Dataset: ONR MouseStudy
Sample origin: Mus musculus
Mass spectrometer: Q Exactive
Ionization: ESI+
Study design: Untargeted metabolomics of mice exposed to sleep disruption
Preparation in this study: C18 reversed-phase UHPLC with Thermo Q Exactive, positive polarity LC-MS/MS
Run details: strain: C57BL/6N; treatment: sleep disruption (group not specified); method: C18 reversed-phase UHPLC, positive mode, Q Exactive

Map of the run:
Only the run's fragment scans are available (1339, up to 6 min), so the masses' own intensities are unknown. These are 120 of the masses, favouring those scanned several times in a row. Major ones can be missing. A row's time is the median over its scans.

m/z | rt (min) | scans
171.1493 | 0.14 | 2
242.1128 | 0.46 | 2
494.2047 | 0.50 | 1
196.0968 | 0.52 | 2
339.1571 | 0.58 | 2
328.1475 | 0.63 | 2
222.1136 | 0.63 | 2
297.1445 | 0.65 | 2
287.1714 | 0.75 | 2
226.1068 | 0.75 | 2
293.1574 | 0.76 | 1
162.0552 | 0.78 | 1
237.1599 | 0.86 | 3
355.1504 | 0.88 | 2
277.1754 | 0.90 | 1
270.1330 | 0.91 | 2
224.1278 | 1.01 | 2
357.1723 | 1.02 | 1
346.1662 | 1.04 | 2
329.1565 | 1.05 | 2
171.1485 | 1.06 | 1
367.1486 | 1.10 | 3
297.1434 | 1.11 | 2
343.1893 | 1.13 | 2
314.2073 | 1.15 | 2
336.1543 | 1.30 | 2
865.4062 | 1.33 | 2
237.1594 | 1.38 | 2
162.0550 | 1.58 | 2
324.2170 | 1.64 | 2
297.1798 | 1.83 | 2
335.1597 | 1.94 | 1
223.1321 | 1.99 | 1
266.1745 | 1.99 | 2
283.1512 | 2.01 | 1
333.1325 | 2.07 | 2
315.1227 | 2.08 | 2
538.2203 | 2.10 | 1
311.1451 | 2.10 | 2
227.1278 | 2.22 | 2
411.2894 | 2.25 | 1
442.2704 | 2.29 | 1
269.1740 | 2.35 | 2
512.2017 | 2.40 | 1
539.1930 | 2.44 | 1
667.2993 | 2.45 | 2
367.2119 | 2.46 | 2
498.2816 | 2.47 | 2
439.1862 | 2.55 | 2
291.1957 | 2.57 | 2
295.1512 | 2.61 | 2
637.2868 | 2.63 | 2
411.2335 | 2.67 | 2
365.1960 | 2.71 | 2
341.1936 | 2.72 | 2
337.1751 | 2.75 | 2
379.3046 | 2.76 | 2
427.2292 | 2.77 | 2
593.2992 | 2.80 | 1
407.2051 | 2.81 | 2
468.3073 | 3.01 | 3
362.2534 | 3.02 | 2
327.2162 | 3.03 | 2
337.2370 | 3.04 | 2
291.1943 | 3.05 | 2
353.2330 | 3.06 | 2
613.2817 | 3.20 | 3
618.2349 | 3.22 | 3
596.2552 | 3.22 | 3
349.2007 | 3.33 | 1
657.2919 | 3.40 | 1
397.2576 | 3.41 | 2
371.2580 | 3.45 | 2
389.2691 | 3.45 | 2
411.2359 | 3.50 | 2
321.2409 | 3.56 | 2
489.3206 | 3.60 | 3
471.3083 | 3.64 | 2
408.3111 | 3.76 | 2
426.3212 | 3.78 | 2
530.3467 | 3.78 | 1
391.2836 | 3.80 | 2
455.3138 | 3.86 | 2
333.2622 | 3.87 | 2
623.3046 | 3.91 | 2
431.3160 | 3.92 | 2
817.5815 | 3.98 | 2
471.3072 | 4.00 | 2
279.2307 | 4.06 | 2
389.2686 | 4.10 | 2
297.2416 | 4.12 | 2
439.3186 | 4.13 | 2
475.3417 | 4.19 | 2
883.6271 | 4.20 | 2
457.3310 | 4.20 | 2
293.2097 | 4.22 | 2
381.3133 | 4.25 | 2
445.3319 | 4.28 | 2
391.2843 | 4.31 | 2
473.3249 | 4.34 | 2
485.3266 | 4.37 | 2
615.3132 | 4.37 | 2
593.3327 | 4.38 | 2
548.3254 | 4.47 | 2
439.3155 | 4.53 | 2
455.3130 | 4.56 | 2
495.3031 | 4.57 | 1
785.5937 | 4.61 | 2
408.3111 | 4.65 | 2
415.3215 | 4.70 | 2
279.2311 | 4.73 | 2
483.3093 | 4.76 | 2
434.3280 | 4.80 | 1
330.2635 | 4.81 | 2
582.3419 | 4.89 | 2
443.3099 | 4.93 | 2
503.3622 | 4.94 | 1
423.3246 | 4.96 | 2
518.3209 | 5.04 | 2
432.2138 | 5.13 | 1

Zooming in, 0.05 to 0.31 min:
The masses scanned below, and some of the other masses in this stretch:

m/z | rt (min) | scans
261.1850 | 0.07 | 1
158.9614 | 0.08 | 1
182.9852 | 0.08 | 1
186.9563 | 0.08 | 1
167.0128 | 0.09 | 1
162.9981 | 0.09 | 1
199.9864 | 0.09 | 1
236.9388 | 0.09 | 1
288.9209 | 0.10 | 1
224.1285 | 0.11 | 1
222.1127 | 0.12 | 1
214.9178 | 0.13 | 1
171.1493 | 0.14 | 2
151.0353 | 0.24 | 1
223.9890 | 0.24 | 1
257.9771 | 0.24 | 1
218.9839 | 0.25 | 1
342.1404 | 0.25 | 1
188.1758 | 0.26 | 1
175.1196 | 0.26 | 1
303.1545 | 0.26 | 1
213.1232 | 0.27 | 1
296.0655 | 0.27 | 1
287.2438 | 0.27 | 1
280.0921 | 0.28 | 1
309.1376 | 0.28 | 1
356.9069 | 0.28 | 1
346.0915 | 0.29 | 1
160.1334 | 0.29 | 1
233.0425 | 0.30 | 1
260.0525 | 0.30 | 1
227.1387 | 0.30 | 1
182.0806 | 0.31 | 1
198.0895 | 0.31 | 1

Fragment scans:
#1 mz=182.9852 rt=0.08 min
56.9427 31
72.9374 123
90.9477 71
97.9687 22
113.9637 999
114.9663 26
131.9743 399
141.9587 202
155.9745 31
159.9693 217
Reads as inorganic or metal-containing ion.

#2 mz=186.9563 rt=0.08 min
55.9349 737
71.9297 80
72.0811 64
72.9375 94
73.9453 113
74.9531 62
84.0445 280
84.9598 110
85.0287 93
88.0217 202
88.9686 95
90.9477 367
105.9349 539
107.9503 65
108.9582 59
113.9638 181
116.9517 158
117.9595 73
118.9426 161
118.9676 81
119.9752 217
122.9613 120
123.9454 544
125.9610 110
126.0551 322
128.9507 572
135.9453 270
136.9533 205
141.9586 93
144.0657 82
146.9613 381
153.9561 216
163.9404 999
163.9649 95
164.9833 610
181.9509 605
Reads as inorganic or metal-containing ion.

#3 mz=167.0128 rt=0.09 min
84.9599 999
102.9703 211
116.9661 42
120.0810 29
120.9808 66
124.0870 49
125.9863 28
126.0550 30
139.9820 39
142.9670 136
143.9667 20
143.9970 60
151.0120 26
Probably not a sample metabolite as such: calcium adduct ion, CaC5H7N2O2+.

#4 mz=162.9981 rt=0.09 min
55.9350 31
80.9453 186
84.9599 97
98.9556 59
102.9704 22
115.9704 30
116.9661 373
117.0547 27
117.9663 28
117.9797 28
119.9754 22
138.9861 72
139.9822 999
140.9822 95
Reads as inorganic or metal-containing ion.

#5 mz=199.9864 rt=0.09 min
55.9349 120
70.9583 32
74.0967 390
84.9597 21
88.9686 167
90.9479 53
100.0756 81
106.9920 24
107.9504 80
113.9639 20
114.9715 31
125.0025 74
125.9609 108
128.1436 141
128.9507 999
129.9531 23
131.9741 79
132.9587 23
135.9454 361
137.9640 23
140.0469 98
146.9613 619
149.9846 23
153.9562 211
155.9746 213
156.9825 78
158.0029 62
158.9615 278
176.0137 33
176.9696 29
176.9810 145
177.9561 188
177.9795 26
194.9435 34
Reads as inorganic or metal-containing ion.

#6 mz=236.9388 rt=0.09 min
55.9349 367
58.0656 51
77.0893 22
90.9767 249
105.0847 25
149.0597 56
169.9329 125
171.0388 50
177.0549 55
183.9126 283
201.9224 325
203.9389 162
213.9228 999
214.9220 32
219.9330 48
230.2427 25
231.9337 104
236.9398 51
Reads as inorganic or metal-containing ion.

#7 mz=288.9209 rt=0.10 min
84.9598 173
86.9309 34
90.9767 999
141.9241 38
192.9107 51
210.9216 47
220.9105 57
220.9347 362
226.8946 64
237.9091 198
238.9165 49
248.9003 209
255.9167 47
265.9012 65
Reads as inorganic or metal-containing ion.

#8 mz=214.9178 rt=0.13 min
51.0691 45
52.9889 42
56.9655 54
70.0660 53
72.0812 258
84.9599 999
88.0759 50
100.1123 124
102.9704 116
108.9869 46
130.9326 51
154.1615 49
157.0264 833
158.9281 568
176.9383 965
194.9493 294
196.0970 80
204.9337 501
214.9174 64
Reads as inorganic or metal-containing ion.

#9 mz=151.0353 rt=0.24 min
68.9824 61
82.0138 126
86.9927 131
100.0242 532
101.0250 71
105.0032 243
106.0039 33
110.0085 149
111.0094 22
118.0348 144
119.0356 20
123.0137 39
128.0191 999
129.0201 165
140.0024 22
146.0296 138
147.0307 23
Probably not a sample metabolite as such: magnesium adduct ion, MgC5H7N2O2+.

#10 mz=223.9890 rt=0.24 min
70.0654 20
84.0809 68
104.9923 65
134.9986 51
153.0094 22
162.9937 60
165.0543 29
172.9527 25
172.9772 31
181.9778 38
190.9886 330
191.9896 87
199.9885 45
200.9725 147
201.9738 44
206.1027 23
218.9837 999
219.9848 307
Reads as metal adduct ion.

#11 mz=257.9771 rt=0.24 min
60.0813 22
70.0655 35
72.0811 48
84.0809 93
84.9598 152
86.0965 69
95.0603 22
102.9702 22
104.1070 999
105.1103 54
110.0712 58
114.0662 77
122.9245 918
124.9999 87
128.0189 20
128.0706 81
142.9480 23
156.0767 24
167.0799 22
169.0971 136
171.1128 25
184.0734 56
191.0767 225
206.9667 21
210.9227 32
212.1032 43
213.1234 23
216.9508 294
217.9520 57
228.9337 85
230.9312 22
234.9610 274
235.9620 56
Reads as inorganic or metal-containing ion. A better scan would help confirm this.

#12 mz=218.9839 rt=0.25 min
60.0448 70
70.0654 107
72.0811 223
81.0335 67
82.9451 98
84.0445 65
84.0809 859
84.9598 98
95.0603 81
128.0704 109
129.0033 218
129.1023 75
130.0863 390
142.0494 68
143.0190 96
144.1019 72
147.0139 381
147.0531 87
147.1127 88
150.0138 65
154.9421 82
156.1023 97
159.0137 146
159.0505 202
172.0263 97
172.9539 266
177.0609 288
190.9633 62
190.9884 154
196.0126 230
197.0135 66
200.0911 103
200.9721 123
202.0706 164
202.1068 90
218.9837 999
Tentative composition C7H4N2NaO3S+. This spectrum alone may not be enough to confirm it. Some main peaks are unassigned, so the spectrum may be mixed.

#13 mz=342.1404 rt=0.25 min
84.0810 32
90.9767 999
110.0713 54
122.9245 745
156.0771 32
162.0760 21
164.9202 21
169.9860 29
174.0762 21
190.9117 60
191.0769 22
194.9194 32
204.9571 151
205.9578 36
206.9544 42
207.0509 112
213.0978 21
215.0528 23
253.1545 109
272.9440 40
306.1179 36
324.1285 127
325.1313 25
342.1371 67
Tentative composition C12H24NO10+. A better scan would help confirm this. Some main peaks are unassigned, so the spectrum may be mixed.

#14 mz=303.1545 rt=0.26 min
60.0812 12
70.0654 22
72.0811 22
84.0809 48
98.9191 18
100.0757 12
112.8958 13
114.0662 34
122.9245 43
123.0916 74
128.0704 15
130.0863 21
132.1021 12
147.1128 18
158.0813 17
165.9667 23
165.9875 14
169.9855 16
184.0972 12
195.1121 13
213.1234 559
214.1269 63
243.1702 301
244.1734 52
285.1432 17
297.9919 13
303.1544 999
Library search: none. Candidate ion formulas, none certain: C13H23N2O6+, score 0.82. The first would be C13H22N2O6 as [M+H]+. Under C13H23N2O6+: peaks explained: 213.1234 C10H17N2O3+, 123.0916 C7H11N2+, 84.0809 C5H10N+, 70.0654 C4H8N+. Precursor loses C6H12O6 to 123.0916.

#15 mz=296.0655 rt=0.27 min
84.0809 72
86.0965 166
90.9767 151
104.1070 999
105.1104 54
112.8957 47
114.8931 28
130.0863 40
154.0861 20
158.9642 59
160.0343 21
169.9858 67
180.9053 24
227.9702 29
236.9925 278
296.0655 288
[M+K]+ of C8H20NO6P, probably Glycero-3-phosphocholine, C[N+](C)(C)CCOP(=O)([O-])OCC(O)CO. Likely class: Glycerophospholipids.
Peaks:
  296.0655 C8H20KNO6P+ precursor
  236.9925 C5H11KO6P+ (*CCOP(=O)([O-])OCC(O)CO)
  104.1070 C5H14NO+ choline
  86.0965 C5H12N+
  84.0809 C5H10N+
Ranked candidates for C8H20NO6P [M+K]+:
  Glycero-3-phosphocholine, C[N+](C)(C)CCOP(=O)([O-])OCC(O)CO 0.88
  something else 0.12

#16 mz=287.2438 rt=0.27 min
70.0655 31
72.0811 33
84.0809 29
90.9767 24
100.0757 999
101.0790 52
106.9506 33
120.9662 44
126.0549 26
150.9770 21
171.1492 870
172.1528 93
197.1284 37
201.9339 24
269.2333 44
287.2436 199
[M+H]+ of C14H30N4O2, probably N1,N12-Diacetylspermine, CC(=O)NCCCNCCCCNCCCNC(C)=O. Likely class: Carboximidic acids and derivatives.
Peaks:
  287.2436 C14H31N4O2+ precursor
  269.2333 C14H29N4O+
  171.1492 C9H19N2O+ (*CCCCNCCCNC(C)=O)
  100.0757 C5H10NO+ (*CCCNC(C)=O)
Ranked candidates for C14H30N4O2 [M+H]+:
  N1,N12-Diacetylspermine, CC(=O)NCCCNCCCCNCCCNC(C)=O 0.72
  something else 0.28

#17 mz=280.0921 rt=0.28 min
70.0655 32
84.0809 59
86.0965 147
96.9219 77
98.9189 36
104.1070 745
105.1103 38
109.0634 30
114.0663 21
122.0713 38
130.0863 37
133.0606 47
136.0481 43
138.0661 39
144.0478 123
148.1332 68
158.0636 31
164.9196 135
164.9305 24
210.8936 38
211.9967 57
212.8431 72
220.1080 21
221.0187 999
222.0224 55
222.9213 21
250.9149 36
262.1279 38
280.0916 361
Elutes with scan 15, and together they fit one molecule, C8H20NO6P, as [M+K]+ there and [M+Na]+ here. [M+Na]+ of C8H20NO6P, probably Glycero-3-phosphocholine, C[N+](C)(C)CCOP(=O)([O-])OCC(O)CO. Likely class: Glycerophospholipids.
Peaks:
  280.0916 C8H20NNaO6P+ precursor
  221.0187 C5H11NaO6P+ (*CCOP(=O)([O-])OCC(O)CO)
  148.1332 C7H18NO2+
  104.1070 C5H14NO+ choline
  86.0965 C5H12N+
  84.0809 C5H10N+
Ranked candidates for C8H20NO6P [M+Na]+:
  Glycero-3-phosphocholine, C[N+](C)(C)CCOP(=O)([O-])OCC(O)CO 0.81
  beta-glycerylphosphocholine, C[N+](C)(C)CCOP(=O)([O-])OC(CO)CO 0.03
  something else 0.16

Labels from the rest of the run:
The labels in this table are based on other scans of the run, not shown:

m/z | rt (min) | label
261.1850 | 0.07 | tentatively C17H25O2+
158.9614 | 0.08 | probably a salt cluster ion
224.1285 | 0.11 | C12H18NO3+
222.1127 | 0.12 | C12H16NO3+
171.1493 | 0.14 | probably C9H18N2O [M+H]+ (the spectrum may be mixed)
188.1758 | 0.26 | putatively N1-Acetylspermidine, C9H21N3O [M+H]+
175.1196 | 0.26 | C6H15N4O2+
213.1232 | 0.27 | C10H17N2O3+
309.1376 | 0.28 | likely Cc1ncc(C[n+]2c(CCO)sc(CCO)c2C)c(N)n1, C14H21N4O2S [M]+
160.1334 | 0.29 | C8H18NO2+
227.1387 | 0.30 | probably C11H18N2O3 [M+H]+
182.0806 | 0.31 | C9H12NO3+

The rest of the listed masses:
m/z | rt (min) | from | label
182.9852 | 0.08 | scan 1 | probably an inorganic or metal-containing ion
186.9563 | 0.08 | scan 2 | probably an inorganic or metal-containing ion
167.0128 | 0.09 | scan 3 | probably a calcium adduct ion
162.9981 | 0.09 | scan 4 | probably an inorganic or metal-containing ion
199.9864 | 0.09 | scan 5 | probably an inorganic or metal-containing ion
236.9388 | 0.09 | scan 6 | probably an inorganic or metal-containing ion
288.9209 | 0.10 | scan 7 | probably an inorganic or metal-containing ion
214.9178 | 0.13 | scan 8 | probably an inorganic or metal-containing ion
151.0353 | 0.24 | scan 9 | probably a magnesium adduct ion
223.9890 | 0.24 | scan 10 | probably a metal adduct ion
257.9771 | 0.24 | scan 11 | probably an inorganic or metal-containing ion
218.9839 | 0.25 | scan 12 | tentatively C7H4N2NaO3S+ (the spectrum may be mixed)
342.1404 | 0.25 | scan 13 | tentatively C12H24NO10+ (the spectrum may be mixed)
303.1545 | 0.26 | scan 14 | unassigned
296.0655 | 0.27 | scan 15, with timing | probably [M+K]+ of the molecule that gives 280.0921 (likely Glycero-3-phosphocholine)
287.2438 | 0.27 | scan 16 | likely N1,N12-Diacetylspermine, C14H30N4O2 [M+H]+
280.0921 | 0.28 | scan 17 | likely Glycero-3-phosphocholine, C8H20NO6P [M+Na]+
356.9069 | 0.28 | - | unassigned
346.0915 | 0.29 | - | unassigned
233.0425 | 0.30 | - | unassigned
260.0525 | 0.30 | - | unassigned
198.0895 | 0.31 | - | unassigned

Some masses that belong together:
- At 0.28 min, 2 masses probably come from one molecule, likely Glycero-3-phosphocholine (C8H20NO6P): 280.0921 [M+Na]+ and 296.0655 [M+K]+.